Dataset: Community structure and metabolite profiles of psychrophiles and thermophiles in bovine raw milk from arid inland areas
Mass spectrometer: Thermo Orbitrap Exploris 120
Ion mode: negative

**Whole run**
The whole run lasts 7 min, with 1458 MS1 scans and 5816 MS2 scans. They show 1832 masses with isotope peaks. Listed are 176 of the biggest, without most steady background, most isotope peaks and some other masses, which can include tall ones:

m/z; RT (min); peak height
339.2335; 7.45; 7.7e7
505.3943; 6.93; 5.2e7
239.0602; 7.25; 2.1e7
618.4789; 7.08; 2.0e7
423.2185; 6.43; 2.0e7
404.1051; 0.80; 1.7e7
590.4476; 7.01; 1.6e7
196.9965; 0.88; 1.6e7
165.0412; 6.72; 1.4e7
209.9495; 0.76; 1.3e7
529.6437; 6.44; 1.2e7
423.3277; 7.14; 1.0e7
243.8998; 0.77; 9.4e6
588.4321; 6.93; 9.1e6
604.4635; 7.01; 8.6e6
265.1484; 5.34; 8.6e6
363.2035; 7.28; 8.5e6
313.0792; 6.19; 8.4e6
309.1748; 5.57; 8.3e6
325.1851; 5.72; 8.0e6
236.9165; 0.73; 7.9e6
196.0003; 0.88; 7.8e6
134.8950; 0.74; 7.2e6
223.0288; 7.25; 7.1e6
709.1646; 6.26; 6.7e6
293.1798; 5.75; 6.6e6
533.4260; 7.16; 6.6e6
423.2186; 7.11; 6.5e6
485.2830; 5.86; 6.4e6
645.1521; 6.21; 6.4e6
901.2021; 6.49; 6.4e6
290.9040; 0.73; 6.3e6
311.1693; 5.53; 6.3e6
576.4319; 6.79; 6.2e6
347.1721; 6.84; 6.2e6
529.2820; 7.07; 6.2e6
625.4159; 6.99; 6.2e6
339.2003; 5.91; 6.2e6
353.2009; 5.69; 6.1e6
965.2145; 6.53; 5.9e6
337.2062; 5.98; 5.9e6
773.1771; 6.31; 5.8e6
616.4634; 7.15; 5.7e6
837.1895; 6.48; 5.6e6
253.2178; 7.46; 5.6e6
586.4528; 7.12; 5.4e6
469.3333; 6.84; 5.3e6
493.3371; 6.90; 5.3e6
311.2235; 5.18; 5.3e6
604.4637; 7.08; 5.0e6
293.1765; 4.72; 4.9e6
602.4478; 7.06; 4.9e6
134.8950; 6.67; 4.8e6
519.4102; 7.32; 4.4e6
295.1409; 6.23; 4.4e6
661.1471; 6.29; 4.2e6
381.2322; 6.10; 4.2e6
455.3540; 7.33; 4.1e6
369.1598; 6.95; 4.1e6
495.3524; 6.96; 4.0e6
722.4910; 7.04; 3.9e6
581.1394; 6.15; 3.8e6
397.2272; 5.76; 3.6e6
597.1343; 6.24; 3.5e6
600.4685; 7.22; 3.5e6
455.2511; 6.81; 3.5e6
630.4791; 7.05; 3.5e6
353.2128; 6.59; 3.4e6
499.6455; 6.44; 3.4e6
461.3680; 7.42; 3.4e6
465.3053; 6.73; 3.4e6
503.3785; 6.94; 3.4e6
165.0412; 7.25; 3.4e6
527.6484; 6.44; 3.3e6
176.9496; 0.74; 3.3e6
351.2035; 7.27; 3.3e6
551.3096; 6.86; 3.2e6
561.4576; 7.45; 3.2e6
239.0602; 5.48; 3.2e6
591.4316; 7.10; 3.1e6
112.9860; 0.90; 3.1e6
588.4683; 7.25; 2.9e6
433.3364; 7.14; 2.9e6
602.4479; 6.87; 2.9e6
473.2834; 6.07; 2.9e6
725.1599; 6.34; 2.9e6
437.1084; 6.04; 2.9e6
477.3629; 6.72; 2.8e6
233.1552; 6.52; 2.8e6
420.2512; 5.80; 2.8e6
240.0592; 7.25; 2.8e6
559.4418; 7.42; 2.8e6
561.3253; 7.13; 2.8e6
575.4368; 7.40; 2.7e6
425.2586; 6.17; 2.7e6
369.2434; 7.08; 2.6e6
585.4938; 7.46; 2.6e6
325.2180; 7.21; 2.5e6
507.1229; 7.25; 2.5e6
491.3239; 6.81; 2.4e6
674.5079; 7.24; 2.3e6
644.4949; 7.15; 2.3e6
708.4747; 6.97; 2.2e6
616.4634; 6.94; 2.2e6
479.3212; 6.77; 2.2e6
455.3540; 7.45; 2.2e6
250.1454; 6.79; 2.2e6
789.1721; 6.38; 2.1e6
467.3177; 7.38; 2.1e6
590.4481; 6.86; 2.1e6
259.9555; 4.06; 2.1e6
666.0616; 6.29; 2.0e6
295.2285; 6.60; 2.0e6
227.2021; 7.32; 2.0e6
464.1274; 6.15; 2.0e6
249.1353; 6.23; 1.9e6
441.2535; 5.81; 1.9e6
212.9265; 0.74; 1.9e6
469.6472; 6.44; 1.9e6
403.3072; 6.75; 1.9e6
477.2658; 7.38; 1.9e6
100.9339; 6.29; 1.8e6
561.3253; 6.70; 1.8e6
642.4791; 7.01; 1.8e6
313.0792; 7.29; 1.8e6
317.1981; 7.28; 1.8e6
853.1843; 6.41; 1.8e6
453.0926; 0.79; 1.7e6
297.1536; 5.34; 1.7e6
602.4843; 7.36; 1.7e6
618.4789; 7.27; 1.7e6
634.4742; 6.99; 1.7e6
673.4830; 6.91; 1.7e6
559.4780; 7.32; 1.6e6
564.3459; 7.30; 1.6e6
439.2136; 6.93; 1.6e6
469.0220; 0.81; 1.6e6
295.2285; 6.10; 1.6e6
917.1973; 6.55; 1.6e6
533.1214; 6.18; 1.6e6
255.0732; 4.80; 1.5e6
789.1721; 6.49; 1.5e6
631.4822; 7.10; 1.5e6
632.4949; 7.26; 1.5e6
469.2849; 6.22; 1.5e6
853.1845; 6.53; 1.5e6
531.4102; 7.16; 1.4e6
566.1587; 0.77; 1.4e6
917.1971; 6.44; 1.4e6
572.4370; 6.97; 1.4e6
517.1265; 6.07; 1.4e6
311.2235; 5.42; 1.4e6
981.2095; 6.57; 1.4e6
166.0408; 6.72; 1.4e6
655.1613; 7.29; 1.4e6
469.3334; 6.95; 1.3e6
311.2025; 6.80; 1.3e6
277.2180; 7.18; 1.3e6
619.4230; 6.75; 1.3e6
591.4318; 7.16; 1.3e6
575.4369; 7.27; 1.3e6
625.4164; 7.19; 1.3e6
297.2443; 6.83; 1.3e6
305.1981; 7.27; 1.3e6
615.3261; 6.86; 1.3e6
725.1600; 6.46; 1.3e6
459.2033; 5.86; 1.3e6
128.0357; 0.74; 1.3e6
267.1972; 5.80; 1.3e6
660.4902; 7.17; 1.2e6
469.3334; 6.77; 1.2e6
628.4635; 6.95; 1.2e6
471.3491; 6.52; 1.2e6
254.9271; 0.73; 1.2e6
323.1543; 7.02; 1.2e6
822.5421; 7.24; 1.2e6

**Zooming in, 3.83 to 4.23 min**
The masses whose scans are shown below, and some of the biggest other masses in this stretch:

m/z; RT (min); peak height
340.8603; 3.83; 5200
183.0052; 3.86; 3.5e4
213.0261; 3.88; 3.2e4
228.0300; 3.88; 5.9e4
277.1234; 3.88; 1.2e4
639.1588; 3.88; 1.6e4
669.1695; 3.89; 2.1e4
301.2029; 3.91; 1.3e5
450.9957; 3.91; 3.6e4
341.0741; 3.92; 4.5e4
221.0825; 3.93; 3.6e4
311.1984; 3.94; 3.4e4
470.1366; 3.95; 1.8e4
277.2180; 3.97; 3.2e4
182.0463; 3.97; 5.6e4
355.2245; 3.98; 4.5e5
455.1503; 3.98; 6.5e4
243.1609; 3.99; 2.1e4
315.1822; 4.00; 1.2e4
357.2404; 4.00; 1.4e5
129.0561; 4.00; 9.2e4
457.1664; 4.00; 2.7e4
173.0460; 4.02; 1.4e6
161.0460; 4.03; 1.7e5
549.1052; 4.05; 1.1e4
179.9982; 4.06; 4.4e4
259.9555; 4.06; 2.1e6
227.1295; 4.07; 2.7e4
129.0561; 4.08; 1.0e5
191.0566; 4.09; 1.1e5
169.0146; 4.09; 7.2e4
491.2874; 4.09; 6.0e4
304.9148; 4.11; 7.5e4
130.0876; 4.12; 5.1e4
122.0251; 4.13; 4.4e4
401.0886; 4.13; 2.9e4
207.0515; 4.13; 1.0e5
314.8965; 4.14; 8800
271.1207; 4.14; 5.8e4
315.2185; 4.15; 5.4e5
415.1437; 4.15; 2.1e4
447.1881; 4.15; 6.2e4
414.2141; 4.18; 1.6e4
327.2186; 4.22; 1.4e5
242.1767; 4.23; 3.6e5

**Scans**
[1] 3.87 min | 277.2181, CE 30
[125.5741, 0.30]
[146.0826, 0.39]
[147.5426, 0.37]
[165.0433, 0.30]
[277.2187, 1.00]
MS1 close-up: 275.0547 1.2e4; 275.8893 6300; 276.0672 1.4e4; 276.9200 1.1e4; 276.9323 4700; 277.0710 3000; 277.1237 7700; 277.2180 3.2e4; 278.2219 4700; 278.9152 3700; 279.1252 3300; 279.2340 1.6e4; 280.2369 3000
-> Best ion formula, uncertain: C18H29O2-. This scan alone may not settle the call. Much of the strong signal is not assigned to this ion.

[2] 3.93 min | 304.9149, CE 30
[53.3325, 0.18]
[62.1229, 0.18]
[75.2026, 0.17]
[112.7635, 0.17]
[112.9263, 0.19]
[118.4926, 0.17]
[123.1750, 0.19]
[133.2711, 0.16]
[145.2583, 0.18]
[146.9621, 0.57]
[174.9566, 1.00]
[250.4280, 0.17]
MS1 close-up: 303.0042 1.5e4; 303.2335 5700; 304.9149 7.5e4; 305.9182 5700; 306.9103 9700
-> Likely inorganic or metal-containing ion. This scan alone may not settle the call.

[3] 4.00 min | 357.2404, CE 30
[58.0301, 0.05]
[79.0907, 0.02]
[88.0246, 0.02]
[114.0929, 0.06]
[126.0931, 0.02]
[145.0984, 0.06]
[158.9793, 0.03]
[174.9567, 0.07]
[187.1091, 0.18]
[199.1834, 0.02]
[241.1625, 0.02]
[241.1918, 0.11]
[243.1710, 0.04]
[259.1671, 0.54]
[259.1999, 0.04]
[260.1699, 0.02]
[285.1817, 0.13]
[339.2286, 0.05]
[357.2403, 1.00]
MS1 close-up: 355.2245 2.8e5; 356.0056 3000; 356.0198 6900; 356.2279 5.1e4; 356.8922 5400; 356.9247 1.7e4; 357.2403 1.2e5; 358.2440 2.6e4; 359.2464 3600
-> C18H33N2O5-; most likely C18H34N2O5 as [M-H]-. No structure assigned.
Assigned peaks: 357.2403: C18H33N2O5- (precursor); 339.2286: C18H31N2O4- (H2O lost); 285.1817: C14H25N2O4- (C4H8O lost); 259.1671: C12H23N2O4- (C6H10O lost); 243.1710: C12H23N2O3-; 241.1918: C13H25N2O2-; 187.1091: C8H15N2O3-; 145.0984: C6H13N2O2-; 126.0931: C7H12NO-; 114.0929: C6H12NO-; 58.0301: C2H4NO-

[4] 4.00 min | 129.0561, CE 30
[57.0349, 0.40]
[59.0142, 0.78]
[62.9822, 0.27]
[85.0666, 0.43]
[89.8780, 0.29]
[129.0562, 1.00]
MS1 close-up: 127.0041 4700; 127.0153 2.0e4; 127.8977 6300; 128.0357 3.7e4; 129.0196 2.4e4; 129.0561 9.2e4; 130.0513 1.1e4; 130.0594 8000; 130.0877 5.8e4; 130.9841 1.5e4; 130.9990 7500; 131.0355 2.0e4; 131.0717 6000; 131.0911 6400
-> C6H9O3-; most likely C6H10O3 as [M-H]-. No structure assigned.
Ranked candidates for C6H10O3 [M-H]-: 4-Acetylbutyric acid, CC(=O)CCCC(=O)O, p=22%; 3,4-dihydroxy-2,2-dimethylcyclobutan-1-one, CC1(C)C(=O)C(O)C1O, p=22%; 6-hydroxyhexano-6-lactone, O=C1CCCCC(O)O1, p=7%; none of these, p=49%
Assigned peaks: 129.0562: C6H9O3- (precursor); 85.0666: C5H9O- (CO2 lost); 59.0142: C2H3O2- (C4H6O lost); 57.0349: C3H5O- (C3H4O2 lost)

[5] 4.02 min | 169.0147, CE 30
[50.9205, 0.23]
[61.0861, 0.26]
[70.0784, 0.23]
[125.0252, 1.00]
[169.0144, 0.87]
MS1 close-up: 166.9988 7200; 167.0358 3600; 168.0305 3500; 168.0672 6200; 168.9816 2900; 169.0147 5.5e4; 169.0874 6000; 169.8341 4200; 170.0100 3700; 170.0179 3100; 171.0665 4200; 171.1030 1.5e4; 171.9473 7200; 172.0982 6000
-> Ion formula C7H5O5-; adduct and structure open.
Assigned peaks: 169.0144: C7H5O5- (precursor); 125.0252: C6H5O3- (CO2 lost)

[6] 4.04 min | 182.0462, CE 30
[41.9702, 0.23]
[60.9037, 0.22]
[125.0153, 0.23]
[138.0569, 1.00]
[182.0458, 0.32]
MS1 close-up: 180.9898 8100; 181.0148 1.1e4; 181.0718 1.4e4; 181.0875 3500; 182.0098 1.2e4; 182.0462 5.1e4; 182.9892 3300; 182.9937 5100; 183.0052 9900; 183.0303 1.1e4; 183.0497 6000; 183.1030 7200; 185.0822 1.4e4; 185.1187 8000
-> C8H8NO4-; most likely C8H9NO4 as [M-H]-. No structure assigned.
Assigned peaks: 182.0458: C8H8NO4- (precursor); 138.0569: C7H8NO2- (CO2 lost)

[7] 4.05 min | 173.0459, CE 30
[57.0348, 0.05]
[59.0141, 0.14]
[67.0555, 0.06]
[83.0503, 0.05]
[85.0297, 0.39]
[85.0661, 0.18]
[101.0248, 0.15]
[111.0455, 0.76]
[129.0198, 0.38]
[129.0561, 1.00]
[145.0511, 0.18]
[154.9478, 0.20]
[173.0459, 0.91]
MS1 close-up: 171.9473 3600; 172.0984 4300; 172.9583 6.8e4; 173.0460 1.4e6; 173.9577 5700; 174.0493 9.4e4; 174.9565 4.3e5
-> Level 3: related to the [M-H]- ion of 3-Hydroxyglutaric acid, O=C(O)CC(O)CC(=O)O, with +C2H2 (+26.0157 Da). Likely C7H10O5, observed as [M-H]-. The link is tentative.
Assigned peaks: 173.0459: C7H9O5- (precursor); 129.0561: C6H9O3- (CO2 lost); 129.0198: C5H5O4- (C2H4O lost); 111.0455: C6H7O2- (CH2O3 lost); 101.0248: C4H5O3- (C3H4O2 lost); 85.0661: C5H9O- (C2O4 lost); 85.0297: C4H5O2- (C3H4O3 lost); 83.0503: C5H7O- (C2H2O4 lost); 67.0555: C5H7-; 59.0141: C2H3O2-; 57.0348: C3H5O-

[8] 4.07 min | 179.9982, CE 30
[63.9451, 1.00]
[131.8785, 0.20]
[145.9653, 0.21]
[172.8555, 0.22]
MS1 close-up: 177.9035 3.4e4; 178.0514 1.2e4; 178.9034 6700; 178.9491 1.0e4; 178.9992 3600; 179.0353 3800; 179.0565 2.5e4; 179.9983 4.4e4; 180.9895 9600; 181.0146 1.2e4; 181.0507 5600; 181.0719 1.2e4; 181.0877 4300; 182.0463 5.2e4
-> C5H10NS3-; most likely C5H11NS3 as [M-H]-. No structure assigned.
Ranked candidates for C5H11NS3 [M-H]-: Thiocyclam, CN(C)C1CSSSC1, p=36%; none of these, p=64%

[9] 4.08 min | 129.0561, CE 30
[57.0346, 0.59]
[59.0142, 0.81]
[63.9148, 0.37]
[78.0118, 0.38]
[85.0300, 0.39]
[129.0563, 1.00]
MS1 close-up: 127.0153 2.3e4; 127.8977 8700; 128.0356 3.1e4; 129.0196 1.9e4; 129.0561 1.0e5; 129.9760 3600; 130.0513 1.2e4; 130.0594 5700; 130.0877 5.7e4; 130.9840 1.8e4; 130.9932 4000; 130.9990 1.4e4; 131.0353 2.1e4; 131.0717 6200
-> C6H9O3-; most likely C6H10O3 as [M-H]-. No structure assigned.
Ranked candidates for C6H10O3 [M-H]-: 4-Acetylbutyric acid, CC(=O)CCCC(=O)O, p=24%; Mevalolactone, CC1(O)CCOC(=O)C1, p=6%; 3-hydroxy-3-methylpentanedial, CC(O)(CC=O)CC=O, p=5%; none of these, p=65%
Assigned peaks: 129.0563: C6H9O3- (precursor); 85.0300: C4H5O2- (C2H4O lost); 59.0142: C2H3O2- (C4H6O lost); 57.0346: C3H5O- (C3H4O2 lost)

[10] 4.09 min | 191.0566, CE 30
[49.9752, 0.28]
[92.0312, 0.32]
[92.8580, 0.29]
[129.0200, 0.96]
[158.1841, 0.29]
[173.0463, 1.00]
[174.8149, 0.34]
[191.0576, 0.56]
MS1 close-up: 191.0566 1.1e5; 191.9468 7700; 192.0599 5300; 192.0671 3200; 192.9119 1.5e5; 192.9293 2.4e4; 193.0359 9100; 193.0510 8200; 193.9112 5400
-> Ion formula C7H11O6-; adduct and structure open.
Assigned peaks: 191.0576: C7H11O6- (precursor); 173.0463: C7H9O5- (H2O lost); 129.0200: C5H5O4- (C2H6O2 lost)

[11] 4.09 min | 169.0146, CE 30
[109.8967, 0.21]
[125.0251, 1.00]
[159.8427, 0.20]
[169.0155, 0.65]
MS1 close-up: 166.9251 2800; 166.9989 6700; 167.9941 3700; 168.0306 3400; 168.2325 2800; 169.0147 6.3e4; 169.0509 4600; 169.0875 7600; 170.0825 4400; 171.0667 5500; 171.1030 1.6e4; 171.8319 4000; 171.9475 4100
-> C7H5O5-; most likely C7H6O5 as [M-H]-. No structure assigned.
Assigned peaks: 169.0155: C7H5O5- (precursor); 125.0251: C6H5O3- (CO2 lost)

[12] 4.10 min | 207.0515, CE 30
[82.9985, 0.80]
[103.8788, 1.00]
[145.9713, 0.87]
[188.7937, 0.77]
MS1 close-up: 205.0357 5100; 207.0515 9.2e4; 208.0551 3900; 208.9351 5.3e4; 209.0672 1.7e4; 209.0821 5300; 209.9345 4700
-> Best ion formula, uncertain: C7H11O7-. Much of the strong signal is not assigned to this ion.

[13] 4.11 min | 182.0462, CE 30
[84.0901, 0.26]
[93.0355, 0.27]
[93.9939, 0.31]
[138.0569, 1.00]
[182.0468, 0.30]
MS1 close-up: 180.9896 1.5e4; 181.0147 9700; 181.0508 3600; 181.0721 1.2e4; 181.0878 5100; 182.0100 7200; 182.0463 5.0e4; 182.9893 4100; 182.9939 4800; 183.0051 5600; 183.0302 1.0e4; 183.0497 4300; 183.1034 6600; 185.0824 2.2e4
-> Ion formula C8H8NO4-; adduct and structure open.
Assigned peaks: 182.0468: C8H8NO4- (precursor); 138.0569: C7H8NO2- (CO2 lost); 93.9939: C4NO2- (C4H8O2 lost); 93.0355: C6H5O- (C2H3NO3 lost)

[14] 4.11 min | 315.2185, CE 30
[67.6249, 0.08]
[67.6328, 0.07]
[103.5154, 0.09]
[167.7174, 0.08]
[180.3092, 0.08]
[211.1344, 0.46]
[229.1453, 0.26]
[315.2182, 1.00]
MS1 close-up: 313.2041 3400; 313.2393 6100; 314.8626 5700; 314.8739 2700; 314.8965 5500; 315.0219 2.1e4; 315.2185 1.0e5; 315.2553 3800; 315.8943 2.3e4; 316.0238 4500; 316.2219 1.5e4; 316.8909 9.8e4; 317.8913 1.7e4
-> Best ion formula, uncertain: C17H31O5-. This scan alone may not settle the call.
Assigned peaks: 315.2182: C17H31O5- (precursor); 229.1453: C12H21O4- (C5H10O lost); 211.1344: C12H19O3-

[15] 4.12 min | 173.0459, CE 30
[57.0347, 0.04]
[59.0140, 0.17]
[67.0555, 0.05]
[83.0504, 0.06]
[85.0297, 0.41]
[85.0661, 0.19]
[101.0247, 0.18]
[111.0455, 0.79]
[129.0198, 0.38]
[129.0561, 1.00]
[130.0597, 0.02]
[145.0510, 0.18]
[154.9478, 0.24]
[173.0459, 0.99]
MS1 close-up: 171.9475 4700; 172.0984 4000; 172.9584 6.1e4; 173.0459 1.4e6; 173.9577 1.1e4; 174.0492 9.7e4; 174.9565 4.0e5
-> Ion formula C7H9O5-; adduct and structure open.
Assigned peaks: 173.0459: C7H9O5- (precursor); 145.0510: C6H9O4- (CO lost); 129.0561: C6H9O3- (CO2 lost); 129.0198: C5H5O4- (C2H4O lost); 111.0455: C6H7O2- (CH2O3 lost); 101.0247: C4H5O3- (C3H4O2 lost); 85.0661: C5H9O- (C2O4 lost); 85.0297: C4H5O2- (C3H4O3 lost); 83.0504: C5H7O- (C2H2O4 lost); 67.0555: C5H7-; 59.0140: C2H3O2-; 57.0347: C3H5O-

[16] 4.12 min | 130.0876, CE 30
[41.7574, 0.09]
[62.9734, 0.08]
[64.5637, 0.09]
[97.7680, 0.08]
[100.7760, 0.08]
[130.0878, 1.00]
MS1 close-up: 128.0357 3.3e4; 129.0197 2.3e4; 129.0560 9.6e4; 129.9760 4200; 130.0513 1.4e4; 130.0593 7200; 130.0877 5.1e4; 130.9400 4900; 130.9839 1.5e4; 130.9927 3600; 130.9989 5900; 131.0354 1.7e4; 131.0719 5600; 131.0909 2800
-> Ion formula C6H12NO2-; adduct and structure open. This scan alone may not settle the call.

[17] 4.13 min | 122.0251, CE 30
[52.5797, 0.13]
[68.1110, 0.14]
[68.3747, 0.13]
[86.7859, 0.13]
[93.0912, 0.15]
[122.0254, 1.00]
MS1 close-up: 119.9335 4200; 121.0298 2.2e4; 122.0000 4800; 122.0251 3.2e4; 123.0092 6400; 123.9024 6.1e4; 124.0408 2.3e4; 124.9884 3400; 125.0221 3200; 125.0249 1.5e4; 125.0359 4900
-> Ion formula C6H4NO2-; adduct and structure open. This scan alone may not settle the call.

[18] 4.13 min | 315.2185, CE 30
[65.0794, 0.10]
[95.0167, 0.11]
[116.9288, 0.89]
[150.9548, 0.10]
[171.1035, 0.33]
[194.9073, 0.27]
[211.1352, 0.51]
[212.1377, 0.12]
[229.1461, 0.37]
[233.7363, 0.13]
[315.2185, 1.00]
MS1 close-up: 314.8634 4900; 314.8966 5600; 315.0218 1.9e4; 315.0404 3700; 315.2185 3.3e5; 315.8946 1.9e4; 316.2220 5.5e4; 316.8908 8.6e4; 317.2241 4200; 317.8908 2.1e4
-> Best ion formula, uncertain: C17H31O5-.

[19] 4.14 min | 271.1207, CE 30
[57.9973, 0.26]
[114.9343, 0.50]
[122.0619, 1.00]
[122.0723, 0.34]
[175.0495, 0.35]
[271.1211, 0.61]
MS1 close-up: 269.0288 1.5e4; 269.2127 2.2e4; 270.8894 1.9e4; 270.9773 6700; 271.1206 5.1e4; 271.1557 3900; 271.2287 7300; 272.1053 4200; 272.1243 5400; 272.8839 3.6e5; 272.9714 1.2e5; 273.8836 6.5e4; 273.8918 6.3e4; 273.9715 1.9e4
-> Best ion formula, uncertain: C14H15N4O2-.
Assigned peaks: 271.1211: C14H15N4O2- (precursor); 122.0723: C6H8N3-; 122.0619: C7H8NO-

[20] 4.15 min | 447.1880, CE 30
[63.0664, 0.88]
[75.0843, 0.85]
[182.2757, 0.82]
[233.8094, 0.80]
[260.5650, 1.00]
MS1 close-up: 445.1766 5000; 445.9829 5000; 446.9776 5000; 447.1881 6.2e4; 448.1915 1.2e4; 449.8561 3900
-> Best ion formula, uncertain: C20H31O11-. This scan alone may not settle the call. Much of the strong signal is not assigned to this ion.

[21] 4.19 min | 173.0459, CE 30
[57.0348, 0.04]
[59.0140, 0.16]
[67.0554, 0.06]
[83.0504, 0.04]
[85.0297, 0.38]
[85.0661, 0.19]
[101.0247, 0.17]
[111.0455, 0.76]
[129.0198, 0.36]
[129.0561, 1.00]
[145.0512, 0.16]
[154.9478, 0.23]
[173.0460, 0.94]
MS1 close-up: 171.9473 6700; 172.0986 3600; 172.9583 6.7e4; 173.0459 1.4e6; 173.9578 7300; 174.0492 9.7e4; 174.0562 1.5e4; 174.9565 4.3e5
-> Ion formula C7H9O5-; adduct and structure open.
Assigned peaks: 173.0460: C7H9O5- (precursor); 145.0512: C6H9O4- (CO lost); 129.0561: C6H9O3- (CO2 lost); 129.0198: C5H5O4- (C2H4O lost); 111.0455: C6H7O2- (CH2O3 lost); 101.0247: C4H5O3- (C3H4O2 lost); 85.0661: C5H9O- (C2O4 lost); 85.0297: C4H5O2- (C3H4O3 lost); 67.0554: C5H7-; 59.0140: C2H3O2-

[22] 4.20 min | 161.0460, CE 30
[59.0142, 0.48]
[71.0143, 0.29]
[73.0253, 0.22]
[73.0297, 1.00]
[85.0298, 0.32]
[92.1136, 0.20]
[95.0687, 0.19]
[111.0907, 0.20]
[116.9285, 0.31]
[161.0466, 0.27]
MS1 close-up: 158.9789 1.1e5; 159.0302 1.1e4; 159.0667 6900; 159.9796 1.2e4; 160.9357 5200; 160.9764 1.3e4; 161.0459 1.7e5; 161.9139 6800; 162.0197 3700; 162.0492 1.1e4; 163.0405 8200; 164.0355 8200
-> C6H9O5-; most likely C6H10O5 as [M-H]-. No structure assigned.
Ranked candidates for C6H10O5 [M-H]-: 1,6-anhydro-b-glucose, OC1C2COC(O2)C(O)C1O, p=34%; O=CC(O)C1OCC(O)C1O, p=9%; 3,6-anhydro-galactose, OC1OC2COC(C1O)C2O, p=7%; none of these, p=50%
Assigned peaks: 161.0466: C6H9O5- (precursor); 85.0298: C4H5O2- (C2H4O3 lost); 73.0297: C3H5O2- (C3H4O3 lost); 71.0143: C3H3O2- (C3H6O3 lost); 59.0142: C2H3O2-

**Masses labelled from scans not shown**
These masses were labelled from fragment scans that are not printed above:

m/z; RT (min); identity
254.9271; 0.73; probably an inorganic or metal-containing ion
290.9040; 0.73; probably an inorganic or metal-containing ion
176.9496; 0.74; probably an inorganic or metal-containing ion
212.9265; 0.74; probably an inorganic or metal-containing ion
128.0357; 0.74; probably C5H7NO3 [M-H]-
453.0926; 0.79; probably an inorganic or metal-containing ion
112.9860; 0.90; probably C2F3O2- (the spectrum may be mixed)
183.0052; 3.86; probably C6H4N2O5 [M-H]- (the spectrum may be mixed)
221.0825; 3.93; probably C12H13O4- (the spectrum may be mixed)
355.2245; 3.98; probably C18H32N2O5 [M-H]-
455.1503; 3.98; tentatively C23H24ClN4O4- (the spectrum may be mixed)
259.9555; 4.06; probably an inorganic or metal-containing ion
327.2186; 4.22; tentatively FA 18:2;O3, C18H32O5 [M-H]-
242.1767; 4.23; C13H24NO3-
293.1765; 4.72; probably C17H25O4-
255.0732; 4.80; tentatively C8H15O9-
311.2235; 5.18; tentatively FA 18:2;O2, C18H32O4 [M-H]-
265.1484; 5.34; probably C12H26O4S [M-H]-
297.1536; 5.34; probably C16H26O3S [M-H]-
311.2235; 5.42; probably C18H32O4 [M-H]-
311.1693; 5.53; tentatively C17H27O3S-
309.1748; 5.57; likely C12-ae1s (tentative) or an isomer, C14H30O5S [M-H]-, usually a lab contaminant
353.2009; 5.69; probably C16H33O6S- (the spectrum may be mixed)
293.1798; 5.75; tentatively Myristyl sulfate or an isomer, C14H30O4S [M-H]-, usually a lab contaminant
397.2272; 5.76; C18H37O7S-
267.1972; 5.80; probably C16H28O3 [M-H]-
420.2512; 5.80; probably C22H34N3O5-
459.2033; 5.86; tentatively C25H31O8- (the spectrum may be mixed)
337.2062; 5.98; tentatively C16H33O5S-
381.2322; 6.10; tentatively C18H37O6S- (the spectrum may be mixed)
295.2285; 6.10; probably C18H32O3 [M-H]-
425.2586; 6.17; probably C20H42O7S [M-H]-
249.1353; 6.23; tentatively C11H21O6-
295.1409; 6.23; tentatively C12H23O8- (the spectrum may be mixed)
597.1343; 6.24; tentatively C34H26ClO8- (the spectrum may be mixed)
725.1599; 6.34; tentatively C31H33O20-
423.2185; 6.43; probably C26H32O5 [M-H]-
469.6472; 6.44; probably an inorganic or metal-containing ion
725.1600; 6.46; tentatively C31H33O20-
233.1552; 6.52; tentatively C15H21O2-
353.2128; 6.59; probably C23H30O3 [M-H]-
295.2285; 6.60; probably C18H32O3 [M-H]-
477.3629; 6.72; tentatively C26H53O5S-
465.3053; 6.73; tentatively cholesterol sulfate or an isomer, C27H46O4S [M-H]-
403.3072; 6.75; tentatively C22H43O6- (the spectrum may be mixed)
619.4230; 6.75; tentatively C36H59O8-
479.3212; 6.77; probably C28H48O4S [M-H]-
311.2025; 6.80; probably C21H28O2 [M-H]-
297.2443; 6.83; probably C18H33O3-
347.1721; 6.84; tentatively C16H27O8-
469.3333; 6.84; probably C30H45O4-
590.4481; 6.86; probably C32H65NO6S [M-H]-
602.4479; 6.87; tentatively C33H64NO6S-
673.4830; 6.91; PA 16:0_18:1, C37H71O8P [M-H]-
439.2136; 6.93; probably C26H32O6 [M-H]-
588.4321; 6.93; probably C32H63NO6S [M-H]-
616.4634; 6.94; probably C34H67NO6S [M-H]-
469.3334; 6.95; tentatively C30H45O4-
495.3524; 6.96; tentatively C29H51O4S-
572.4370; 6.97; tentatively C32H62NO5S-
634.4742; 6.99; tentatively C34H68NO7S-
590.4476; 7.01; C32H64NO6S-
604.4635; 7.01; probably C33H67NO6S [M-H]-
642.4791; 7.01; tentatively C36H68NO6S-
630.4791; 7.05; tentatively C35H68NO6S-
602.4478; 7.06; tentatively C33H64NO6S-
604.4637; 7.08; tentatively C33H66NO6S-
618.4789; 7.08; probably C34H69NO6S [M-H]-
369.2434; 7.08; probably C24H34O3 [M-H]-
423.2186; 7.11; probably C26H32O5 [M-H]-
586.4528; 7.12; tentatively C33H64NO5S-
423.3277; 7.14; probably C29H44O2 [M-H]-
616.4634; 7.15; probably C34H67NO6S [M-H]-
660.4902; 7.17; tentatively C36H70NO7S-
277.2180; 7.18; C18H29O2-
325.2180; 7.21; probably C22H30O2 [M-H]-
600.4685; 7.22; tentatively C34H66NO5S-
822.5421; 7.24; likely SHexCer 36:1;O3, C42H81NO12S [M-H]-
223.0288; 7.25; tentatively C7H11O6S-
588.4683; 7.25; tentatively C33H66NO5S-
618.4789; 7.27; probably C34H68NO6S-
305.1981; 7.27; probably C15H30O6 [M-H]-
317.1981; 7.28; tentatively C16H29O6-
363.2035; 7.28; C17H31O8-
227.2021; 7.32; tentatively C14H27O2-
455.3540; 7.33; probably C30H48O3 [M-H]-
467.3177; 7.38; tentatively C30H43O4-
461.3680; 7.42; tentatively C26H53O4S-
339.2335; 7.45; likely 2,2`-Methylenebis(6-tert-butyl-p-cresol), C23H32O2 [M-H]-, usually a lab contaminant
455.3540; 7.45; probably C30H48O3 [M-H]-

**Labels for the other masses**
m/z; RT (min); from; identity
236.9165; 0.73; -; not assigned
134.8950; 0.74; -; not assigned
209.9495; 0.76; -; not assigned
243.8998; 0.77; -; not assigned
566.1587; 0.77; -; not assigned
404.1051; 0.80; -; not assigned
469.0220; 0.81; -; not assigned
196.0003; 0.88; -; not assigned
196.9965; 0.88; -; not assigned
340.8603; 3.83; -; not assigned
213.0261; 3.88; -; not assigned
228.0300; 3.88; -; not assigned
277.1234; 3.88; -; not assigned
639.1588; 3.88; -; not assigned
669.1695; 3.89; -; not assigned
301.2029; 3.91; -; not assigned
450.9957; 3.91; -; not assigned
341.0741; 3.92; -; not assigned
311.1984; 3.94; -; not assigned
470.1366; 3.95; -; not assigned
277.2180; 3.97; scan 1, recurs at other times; tentatively C18H29O2- (the spectrum may be mixed) (perhaps background, or a peak's tail)
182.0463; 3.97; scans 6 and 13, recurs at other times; probably C8H9NO4 [M-H]- (perhaps background, or a peak's tail)
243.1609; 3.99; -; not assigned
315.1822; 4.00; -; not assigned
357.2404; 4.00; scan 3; probably C18H34N2O5 [M-H]-
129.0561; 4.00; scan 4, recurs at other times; probably C6H10O3 [M-H]- (perhaps background, or a peak's tail)
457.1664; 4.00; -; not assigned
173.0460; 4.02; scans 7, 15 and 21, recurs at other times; probably C7H10O5 [M-H]- (perhaps background, or a peak's tail)
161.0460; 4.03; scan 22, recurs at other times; probably C6H10O5 [M-H]- (perhaps background, or a peak's tail)
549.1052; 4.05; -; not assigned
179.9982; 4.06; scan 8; probably C5H11NS3 [M-H]-
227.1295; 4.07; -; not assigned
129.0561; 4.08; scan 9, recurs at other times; probably C6H10O3 [M-H]- (perhaps background, or a peak's tail)
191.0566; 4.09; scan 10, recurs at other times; C7H11O6- (perhaps background, or a peak's tail)
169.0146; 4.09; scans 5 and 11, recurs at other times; probably C7H6O5 [M-H]- (perhaps background, or a peak's tail)
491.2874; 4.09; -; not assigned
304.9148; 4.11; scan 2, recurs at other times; probably an inorganic or metal-containing ion (perhaps background, or a peak's tail)
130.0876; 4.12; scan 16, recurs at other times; probably C6H12NO2- (perhaps background, or a peak's tail)
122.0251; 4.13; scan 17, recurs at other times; probably C6H4NO2- (perhaps background, or a peak's tail)
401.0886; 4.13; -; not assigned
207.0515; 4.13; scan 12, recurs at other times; tentatively C7H11O7- (the spectrum may be mixed) (perhaps background, or a peak's tail)
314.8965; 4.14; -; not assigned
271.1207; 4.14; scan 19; tentatively C14H15N4O2-
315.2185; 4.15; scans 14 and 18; tentatively C17H31O5-
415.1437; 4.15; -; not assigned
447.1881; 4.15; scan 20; tentatively C20H31O11- (the spectrum may be mixed)
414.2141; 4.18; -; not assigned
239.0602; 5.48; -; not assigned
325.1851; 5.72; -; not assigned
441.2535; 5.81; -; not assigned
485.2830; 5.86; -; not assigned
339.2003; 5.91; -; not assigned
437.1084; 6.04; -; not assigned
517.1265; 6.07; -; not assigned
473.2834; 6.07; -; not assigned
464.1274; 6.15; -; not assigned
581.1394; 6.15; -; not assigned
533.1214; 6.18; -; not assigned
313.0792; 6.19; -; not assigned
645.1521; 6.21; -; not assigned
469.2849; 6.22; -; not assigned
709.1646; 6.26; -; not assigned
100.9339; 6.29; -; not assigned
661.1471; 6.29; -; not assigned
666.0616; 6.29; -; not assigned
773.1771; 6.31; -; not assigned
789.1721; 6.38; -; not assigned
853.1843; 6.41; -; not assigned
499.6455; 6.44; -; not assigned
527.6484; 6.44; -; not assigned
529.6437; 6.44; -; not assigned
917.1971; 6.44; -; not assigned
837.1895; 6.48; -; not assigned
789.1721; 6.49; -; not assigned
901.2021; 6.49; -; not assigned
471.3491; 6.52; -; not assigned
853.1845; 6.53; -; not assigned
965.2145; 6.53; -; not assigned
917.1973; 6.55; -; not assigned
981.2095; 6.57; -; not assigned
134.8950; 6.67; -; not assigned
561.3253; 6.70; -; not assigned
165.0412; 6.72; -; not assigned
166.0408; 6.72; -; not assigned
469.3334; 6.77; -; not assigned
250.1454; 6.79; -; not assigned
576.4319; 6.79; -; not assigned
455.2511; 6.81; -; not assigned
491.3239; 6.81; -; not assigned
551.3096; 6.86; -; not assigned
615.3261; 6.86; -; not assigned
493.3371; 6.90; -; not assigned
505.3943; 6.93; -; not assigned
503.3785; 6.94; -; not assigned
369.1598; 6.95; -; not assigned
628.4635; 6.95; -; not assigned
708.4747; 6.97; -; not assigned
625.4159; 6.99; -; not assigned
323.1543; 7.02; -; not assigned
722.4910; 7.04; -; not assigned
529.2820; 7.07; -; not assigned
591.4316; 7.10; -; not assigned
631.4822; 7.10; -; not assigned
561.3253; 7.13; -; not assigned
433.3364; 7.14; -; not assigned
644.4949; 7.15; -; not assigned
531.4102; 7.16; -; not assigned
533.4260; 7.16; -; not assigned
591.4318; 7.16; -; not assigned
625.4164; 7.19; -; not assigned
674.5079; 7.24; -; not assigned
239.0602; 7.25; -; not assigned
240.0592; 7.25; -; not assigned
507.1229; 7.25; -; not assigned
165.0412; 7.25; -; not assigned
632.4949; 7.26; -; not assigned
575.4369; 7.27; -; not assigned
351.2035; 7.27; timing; probably [M+HCOO]- of the molecule that gives 305.1981 (C15H30O6)
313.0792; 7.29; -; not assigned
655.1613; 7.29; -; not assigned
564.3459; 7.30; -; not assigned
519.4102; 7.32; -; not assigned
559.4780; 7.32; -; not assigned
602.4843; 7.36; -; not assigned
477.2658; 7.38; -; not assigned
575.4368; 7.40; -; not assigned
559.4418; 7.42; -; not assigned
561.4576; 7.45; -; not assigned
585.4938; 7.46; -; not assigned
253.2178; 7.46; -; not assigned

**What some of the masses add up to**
- At 7.27 min, 2 masses probably come from one molecule, C15H30O6: 305.1981 [M-H]- and 351.2035 [M+HCOO]-.